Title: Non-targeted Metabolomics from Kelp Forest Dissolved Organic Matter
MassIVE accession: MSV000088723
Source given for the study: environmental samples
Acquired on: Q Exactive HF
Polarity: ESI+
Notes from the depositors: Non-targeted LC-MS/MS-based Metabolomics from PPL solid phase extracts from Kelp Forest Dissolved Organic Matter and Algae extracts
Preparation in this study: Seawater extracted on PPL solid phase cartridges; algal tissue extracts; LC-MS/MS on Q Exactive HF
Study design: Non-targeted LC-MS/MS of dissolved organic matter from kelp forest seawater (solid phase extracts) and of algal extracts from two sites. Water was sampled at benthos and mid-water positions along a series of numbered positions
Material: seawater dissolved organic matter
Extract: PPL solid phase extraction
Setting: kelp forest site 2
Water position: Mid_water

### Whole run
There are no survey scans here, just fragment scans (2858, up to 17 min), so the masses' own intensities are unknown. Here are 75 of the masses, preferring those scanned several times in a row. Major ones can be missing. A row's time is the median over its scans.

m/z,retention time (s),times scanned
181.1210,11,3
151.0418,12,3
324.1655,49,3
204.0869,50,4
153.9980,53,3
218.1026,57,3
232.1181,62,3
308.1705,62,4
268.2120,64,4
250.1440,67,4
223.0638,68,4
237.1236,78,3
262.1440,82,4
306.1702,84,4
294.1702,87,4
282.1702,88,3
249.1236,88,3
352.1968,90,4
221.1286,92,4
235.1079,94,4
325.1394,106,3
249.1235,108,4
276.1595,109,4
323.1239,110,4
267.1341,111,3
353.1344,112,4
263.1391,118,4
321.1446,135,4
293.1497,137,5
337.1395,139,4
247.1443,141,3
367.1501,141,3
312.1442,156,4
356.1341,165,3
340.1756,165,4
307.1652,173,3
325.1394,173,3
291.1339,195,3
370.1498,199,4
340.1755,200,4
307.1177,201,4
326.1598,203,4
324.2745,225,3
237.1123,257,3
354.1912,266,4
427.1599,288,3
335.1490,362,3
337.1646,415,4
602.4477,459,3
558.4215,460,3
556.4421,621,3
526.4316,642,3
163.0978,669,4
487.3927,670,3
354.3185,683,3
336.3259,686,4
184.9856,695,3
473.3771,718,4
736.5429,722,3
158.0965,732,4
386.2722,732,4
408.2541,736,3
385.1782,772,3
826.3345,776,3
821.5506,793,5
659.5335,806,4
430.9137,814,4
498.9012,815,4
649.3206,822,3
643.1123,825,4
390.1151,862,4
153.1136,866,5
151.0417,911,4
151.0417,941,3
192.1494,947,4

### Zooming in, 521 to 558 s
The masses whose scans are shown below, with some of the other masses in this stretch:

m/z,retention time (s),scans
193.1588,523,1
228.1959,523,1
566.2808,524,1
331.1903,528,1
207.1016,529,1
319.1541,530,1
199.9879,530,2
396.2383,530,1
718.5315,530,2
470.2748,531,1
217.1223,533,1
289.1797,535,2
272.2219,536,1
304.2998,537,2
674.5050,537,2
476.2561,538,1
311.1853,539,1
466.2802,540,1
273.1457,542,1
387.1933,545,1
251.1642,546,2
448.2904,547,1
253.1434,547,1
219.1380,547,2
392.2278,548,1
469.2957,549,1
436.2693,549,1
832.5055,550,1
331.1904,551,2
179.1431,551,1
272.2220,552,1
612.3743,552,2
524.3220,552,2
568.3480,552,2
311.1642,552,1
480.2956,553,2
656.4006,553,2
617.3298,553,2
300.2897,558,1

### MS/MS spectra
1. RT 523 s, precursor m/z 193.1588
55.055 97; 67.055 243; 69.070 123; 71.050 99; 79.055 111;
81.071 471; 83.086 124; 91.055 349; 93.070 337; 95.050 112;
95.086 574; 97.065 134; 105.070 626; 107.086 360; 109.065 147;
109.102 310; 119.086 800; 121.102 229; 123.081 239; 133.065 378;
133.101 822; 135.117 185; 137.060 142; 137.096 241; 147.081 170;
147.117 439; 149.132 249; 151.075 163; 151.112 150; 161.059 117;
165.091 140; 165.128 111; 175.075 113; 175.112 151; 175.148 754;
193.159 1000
The ion is C13H21O+. Possibly formed in the source. Estimated probability 1.00.
Assigned peaks: 55.055: C4H7+ loss of C9H14O | 67.055: C5H7+ loss of C8H14O | 69.070: C5H9+ loss of C8H12O | 71.050: C4H7O+ loss of C9H14 | 79.055: C6H7+ loss of C7H14O | 81.071: C6H9+ loss of C7H12O | 83.086: C6H11+ loss of C7H10O | 91.055: C7H7+ loss of C6H14O | 93.070: C7H9+ loss of C6H12O | 95.050: C6H7O+ loss of C7H14 | 95.086: C7H11+ loss of C6H10O | 97.065: C6H9O+ loss of C7H12 | 105.070: C8H9+ loss of C5H12O | 107.086: C8H11+ loss of C5H10O | 109.065: C7H9O+ loss of C6H12 | 109.102: C8H13+ loss of C5H8O | 119.086: C9H11+ loss of C4H10O | 121.102: C9H13+ loss of C4H8O | 123.081: C8H11O+ loss of C5H10 | 133.101: C10H13+ loss of C3H8O | 135.117: C10H15+ loss of C3H6O | 137.096: C9H13O+ loss of C4H8 | 147.117: C11H15+ loss of C2H6O | 149.132: C11H17+ loss of C2H4O | 151.112: C10H15O+ loss of C3H6 | 165.128: C11H17O+ loss of C2H4 | 175.148: C13H19+ loss of H2O | 193.159: C13H21O+ (precursor)

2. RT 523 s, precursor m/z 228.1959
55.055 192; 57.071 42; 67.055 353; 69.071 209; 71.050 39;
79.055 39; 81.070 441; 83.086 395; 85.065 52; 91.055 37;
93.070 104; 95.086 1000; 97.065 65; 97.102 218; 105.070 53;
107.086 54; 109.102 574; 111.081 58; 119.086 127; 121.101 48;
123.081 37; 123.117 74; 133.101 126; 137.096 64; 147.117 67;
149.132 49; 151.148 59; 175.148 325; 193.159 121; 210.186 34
The ion is C13H26NO2+. Estimated probability 1.00. Class: Fatty Acyls.
Assigned peaks: 55.055: C4H7+ loss of C9H19NO2 | 57.071: C4H9+ loss of C9H17NO2 | 67.055: C5H7+ loss of C8H19NO2 | 69.071: C5H9+ loss of C8H17NO2 | 81.070: C6H9+ loss of C7H17NO2 | 83.086: C6H11+ loss of C7H15NO2 | 85.065: C5H9O+ loss of C8H17NO | 93.070: C7H9+ | 95.086: C7H11+ loss of C6H15NO2 | 97.065: C6H9O+ loss of C7H17NO | 97.102: C7H13+ loss of C6H13NO2 | 105.070: C8H9+ | 107.086: C8H11+ | 109.102: C8H13+ loss of C5H13NO2 | 111.081: C7H11O+ loss of C6H15NO | 119.086: C9H11+ | 121.101: C9H13+ | 123.117: C9H15+ loss of C4H11NO2 | 133.101: C10H13+ | 147.117: C11H15+ | 149.132: C11H17+ | 151.148: C11H19+ loss of C2H7NO2 | 175.148: C13H19+ loss of 2 H2O + NH3 | 193.159: C13H21O+ loss of H2O + NH3

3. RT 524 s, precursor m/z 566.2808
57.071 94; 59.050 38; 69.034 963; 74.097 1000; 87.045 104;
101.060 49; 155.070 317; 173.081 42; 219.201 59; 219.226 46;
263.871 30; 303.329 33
Candidate ion formulas, none certain: C25H44NO13+ 0.85. Under C25H44NO13+: assigned ions: 173.081 C8H13O4+, 155.070 C8H11O3+, 101.060 C5H9O2+, 87.045 C4H7O2+, 69.034 C4H5O+, 57.071 C4H9+.

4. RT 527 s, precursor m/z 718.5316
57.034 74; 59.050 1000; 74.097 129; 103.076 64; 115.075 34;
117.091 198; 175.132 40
Likely formula C35H72O13 ([M+NH4]+, ion C35H76NO13+). Estimated probability 0.76.
Assigned peaks: 57.034: C3H5O+ | 59.050: C3H7O+ | 103.076: C5H11O2+ | 117.091: C6H13O2+
Possible structures for C35H72O13 [M+NH4]+ (probability): CC(O)COC(C)COC(C)COC(C)COC(C)COC(C)COC(C)COC(C)COC(C)COC(C)COC(C)COCCO (in silico), p=11% | CC(CO)OCC(C)OCC(C)OCC(C)OCC(C)OCC(C)OCC(C)OCC(C)OCC(C)OCC(C)OCC(C)OCCO (in silico), p=9% | other, p=80%

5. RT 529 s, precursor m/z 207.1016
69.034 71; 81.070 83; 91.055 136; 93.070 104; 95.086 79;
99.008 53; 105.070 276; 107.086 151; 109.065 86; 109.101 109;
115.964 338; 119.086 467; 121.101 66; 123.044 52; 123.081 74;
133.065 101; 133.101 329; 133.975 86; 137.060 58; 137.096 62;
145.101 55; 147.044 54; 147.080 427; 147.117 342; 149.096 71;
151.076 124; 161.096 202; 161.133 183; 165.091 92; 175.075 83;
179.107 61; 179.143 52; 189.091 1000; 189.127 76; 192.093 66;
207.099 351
Likely formula C12H14O3 ([M+H]+, ion C12H15O3+). Estimated probability 0.83.
Assigned peaks: 69.034: C4H5O+ loss of C8H10O2 | 81.070: C6H9+ loss of C6H6O3 | 91.055: C7H7+ loss of C5H8O3 | 93.070: C7H9+ loss of C5H6O3 | 95.086: C7H11+ loss of C5H4O3 | 99.008: C4H3O3+ loss of C8H12 | 105.070: C8H9+ loss of C4H6O3 | 107.086: C8H11+ loss of C4H4O3 | 109.065: C7H9O+ loss of C5H6O2 | 109.101: C8H13+ loss of C4H2O3 | 119.086: C9H11+ loss of C3H4O3 | 121.101: C9H13+ loss of C3H2O3 | 123.044: C7H7O2+ loss of C5H8O | 123.081: C8H11O+ loss of C4H4O2 | 133.065: C9H9O+ loss of C3H6O2 | 133.101: C10H13+ loss of C2H2O3 | 137.060: C8H9O2+ loss of C4H6O | 137.096: C9H13O+ loss of C3H2O2 | 145.101: C11H13+ loss of CH2O3 | 147.044: C9H7O2+ loss of C3H8O | 147.080: C10H11O+ loss of C2H4O2 | 149.096: C10H13O+ loss of C2H2O2 | 151.076: C9H11O2+ loss of C3H4O | 161.096: C11H13O+ loss of CH2O2 | 165.091: C10H13O2+ loss of C2H2O | 175.075: C11H11O2+ loss of CH4O | 179.107: C11H15O2+ loss of CO | 189.091: C12H13O2+ loss of H2O

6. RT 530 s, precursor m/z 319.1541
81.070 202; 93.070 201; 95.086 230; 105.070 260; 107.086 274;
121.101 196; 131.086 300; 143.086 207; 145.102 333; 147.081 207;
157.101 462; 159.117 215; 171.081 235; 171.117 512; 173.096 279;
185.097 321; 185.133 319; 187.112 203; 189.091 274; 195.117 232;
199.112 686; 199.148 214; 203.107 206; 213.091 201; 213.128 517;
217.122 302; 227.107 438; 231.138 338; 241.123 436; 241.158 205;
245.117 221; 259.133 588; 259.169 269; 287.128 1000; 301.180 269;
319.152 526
Mass differences fit CH4O to 287.128, C2H4O2 to 259.133, C6H10O4 to 173.096, C6H10O5 to 157.101. Candidate ion formulas, none certain: C18H23O5+ 0.75. Top candidate: [M+H]+ of C18H22O5. Under C18H23O5+: assigned product ions: 287.128 C17H19O4+, 259.133 C16H19O3+, 245.117 C15H17O3+, 241.123 C16H17O2+, 231.138 C15H19O2+, 227.107 C15H15O2+, 217.122 C14H17O2+, 213.128 C15H17O+, 213.091 C14H13O2+, 203.107 C13H15O2+, 199.112 C14H15O+, 195.117 C15H15+, 189.091 C12H13O2+, 187.112 C13H15O+, 185.133 C14H17+, 185.097 C13H13O+, 173.096 C12H13O+, 171.117 C13H15+, 171.081 C12H11O+, 159.117 C12H15+, 157.101 C12H13+, 147.081 C10H11O+, 145.102 C11H13+, 143.086 C11H11+, 131.086 C10H11+, 121.101 C9H13+, 107.086 C8H11+, 105.070 C8H9+, 95.086 C7H11+, 93.070 C7H9+, 81.070 C6H9+. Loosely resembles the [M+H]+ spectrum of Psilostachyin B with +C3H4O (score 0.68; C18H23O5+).

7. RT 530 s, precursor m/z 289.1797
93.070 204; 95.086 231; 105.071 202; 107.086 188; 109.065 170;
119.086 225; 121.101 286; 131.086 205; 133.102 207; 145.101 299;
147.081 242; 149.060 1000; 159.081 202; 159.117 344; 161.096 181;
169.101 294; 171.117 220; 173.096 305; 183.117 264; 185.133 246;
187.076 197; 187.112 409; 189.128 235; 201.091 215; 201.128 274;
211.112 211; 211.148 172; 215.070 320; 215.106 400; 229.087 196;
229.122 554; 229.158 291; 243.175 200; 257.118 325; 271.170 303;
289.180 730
The ion is C18H25O3+. Estimated probability 1.00.
Assigned peaks: 93.070: C7H9+ loss of C11H16O3 | 95.086: C7H11+ loss of C11H14O3 | 105.071: C8H9+ loss of C10H16O3 | 107.086: C8H11+ loss of C10H14O3 | 109.065: C7H9O+ loss of C11H16O2 | 119.086: C9H11+ loss of C9H14O3 | 121.101: C9H13+ loss of C9H12O3 | 131.086: C10H11+ loss of C8H14O3 | 133.102: C10H13+ loss of C8H12O3 | 145.101: C11H13+ loss of C7H12O3 | 147.081: C10H11O+ loss of C8H14O2 | 149.060: C9H9O2+ loss of C9H16O | 159.081: C11H11O+ loss of C7H14O2 | 159.117: C12H15+ loss of C6H10O3 | 161.096: C11H13O+ loss of C7H12O2 | 171.117: C13H15+ loss of C5H10O3 | 173.096: C12H13O+ loss of C6H12O2 | 183.117: C14H15+ loss of C4H10O3 | 185.133: C14H17+ loss of C4H8O3 | 187.076: C12H11O2+ loss of C6H14O | 187.112: C13H15O+ loss of C5H10O2 | 189.128: C13H17O+ loss of C5H8O2 | 201.091: C13H13O2+ loss of C5H12O | 201.128: C14H17O+ loss of C4H8O2 | 211.112: C15H15O+ | 211.148: C16H19+ loss of C2H6O3 | 215.106: C14H15O2+ loss of C4H10O | 229.122: C15H17O2+ loss of C3H8O | 243.175: C17H23O+ loss of CH2O2 | 271.170: C18H23O2+ loss of H2O | 289.180: C18H25O3+ (precursor)

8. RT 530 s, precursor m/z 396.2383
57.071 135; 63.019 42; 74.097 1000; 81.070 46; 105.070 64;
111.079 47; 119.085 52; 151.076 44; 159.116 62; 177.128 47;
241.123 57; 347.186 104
Best ion formula, uncertain: C21H34NO6+. Estimated probability 0.57.
Assigned peaks: 57.071: C4H9+ | 74.097: C4H12N+ | 81.070: C6H9+ | 105.070: C8H9+ | 119.085: C9H11+ | 151.076: C9H11O2+ | 177.128: C12H17O+ | 347.186: C20H27O5+

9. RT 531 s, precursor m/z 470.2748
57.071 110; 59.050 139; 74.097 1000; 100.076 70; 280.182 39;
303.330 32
Candidate ion formulas, none certain: C24H40NO8+ 0.59. Under C24H40NO8+: fragment formulas: 59.050 C3H7O+, 57.071 C4H9+.

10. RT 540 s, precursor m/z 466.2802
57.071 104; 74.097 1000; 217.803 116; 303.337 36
Candidate ion formulas, none certain: C25H40NO7+ 0.67. Under C25H40NO7+: assigned ions: 74.097 C4H12N+, 57.071 C4H9+.

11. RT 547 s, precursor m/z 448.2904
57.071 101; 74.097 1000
Low-mass fragments fit 74.097 C4H12N+. Candidate ion formulas, none certain: C22H42NO8+ 0.50.

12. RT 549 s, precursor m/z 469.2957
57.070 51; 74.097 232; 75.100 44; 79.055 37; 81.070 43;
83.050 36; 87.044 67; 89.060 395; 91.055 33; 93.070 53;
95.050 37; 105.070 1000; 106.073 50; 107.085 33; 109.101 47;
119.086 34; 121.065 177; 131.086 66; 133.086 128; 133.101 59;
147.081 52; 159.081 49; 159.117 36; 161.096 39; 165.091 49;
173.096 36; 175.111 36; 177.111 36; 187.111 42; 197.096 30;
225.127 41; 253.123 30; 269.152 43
Low-mass fragments fit 147.081 C10H11O+, 133.086 C6H13O3+, 131.086 C10H11+, 121.065 C8H9O+, 105.070 C8H9+, 93.070 C7H9+, 89.060 C4H9O2+, 87.044 C4H7O2+, 74.097 C4H12N+, 57.070 C4H9+.

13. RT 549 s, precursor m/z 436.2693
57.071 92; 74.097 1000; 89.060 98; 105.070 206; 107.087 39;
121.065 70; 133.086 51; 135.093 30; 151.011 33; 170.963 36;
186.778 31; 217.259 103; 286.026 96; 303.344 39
The ion is C24H38NO6+. This scan alone may not settle the call. Estimated probability 0.98.
Assigned peaks: 57.071: C4H9+ | 105.070: C8H9+ | 121.065: C8H9O+

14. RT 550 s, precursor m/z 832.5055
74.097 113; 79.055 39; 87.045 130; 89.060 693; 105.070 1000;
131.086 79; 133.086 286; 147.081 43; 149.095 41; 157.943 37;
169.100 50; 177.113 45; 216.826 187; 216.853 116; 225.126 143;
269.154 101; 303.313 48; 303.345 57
Likely formula C42H70O15 ([M+NH4]+, ion C42H74NO15+). Estimated probability 0.85.
Assigned peaks: 87.045: C4H7O2+ | 89.060: C4H9O2+ | 105.070: C8H9+ | 131.086: C10H11+ | 133.086: C6H13O3+ | 147.081: C10H11O+ | 177.113: C8H17O4+ | 269.154: C18H21O2+
Possible structures for C42H70O15 [M+NH4]+ (probability): OCCOCCOCCOCCOCCOCCOCCOCCOCCOCCOCCOCCOCCOCCOc1ccc(CCc2ccccc2)cc1 (in silico), p=7% | CC(c1ccccc1)c1ccc(OCCOCCOCCOCCOCCOCCOCCOCCOCCOCCOCCOCCOCCOCCO)cc1 (in silico), p=3% | other, p=90%

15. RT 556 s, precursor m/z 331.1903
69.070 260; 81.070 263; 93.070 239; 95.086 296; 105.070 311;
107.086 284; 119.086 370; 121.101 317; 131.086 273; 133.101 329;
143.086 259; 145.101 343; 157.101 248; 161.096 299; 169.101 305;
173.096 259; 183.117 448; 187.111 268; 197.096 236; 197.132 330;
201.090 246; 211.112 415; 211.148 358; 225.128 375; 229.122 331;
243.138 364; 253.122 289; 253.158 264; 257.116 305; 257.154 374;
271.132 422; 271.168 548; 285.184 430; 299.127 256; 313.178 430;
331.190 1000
The ion is C20H27O4+. Estimated probability 1.00.
Assigned peaks: 69.070: C5H9+ | 81.070: C6H9+ | 93.070: C7H9+ | 95.086: C7H11+ | 105.070: C8H9+ | 107.086: C8H11+ | 119.086: C9H11+ | 121.101: C9H13+ | 131.086: C10H11+ | 133.101: C10H13+ loss of C10H14O4 | 143.086: C11H11+ loss of C9H16O4 | 145.101: C11H13+ loss of C9H14O4 | 157.101: C12H13+ loss of C8H14O4 | 161.096: C11H13O+ loss of C9H14O3 | 169.101: C13H13+ loss of C7H14O4 | 173.096: C12H13O+ loss of C8H14O3 | 183.117: C14H15+ loss of C6H12O4 | 197.096: C14H13O+ loss of C6H14O3 | 197.132: C15H17+ loss of C5H10O4 | 211.112: C15H15O+ loss of C5H12O3 | 211.148: C16H19+ loss of C4H8O4 | 225.128: C16H17O+ loss of C4H10O3 | 229.122: C15H17O2+ loss of C5H10O2 | 257.154: C17H21O2+ loss of C3H6O2 | 331.190: C20H27O4+ (precursor)

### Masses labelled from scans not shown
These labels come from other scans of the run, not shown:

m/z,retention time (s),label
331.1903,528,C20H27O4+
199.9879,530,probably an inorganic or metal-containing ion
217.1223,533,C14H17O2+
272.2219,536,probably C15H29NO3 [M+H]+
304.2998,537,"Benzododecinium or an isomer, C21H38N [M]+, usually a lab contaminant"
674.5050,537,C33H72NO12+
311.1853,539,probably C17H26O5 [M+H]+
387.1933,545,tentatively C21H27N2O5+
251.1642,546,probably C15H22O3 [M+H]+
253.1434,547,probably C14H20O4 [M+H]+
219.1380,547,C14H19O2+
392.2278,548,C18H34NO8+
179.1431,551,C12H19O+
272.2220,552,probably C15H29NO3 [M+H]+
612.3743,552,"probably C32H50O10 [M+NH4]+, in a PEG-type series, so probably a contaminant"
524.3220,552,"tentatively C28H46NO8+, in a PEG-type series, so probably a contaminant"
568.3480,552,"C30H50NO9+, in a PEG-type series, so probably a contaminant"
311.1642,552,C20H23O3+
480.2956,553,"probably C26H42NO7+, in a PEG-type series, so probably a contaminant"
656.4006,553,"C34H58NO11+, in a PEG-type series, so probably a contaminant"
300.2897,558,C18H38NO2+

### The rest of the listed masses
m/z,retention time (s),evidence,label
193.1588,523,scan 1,C13H21O+
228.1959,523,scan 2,C13H26NO2+
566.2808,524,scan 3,unknown
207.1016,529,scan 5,probably C12H14O3 [M+H]+
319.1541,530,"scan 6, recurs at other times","unknown (perhaps background, or a peak's tail)"
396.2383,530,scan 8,tentatively C21H34NO6+
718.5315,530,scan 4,probably C35H72O13 [M+NH4]+
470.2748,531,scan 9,unknown
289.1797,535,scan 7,C18H25O3+
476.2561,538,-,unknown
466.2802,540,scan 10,unknown
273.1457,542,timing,probably [M+Na]+ of the molecule that gives 251.1642 (C15H22O3)
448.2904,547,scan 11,unknown
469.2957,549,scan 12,unknown
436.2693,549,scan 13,"probably C24H38NO6+, in a PEG-type series, so probably a contaminant"
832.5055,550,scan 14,probably C42H70O15 [M+NH4]+
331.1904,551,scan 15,C20H27O4+
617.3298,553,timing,"probably [M+Na]+ of the molecule that gives 612.3743 (C32H50O10), in a PEG-type series, so probably a contaminant"

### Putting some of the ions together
- At 546 s, 2 masses probably come from one molecule, C15H22O3: 251.1642 [M+H]+ and 273.1457 [M+Na]+.
- At 552 s, 2 masses probably come from one molecule, C32H50O10, in a PEG-type series, so probably a contaminant: 612.3743 [M+NH4]+ and 617.3298 [M+Na]+.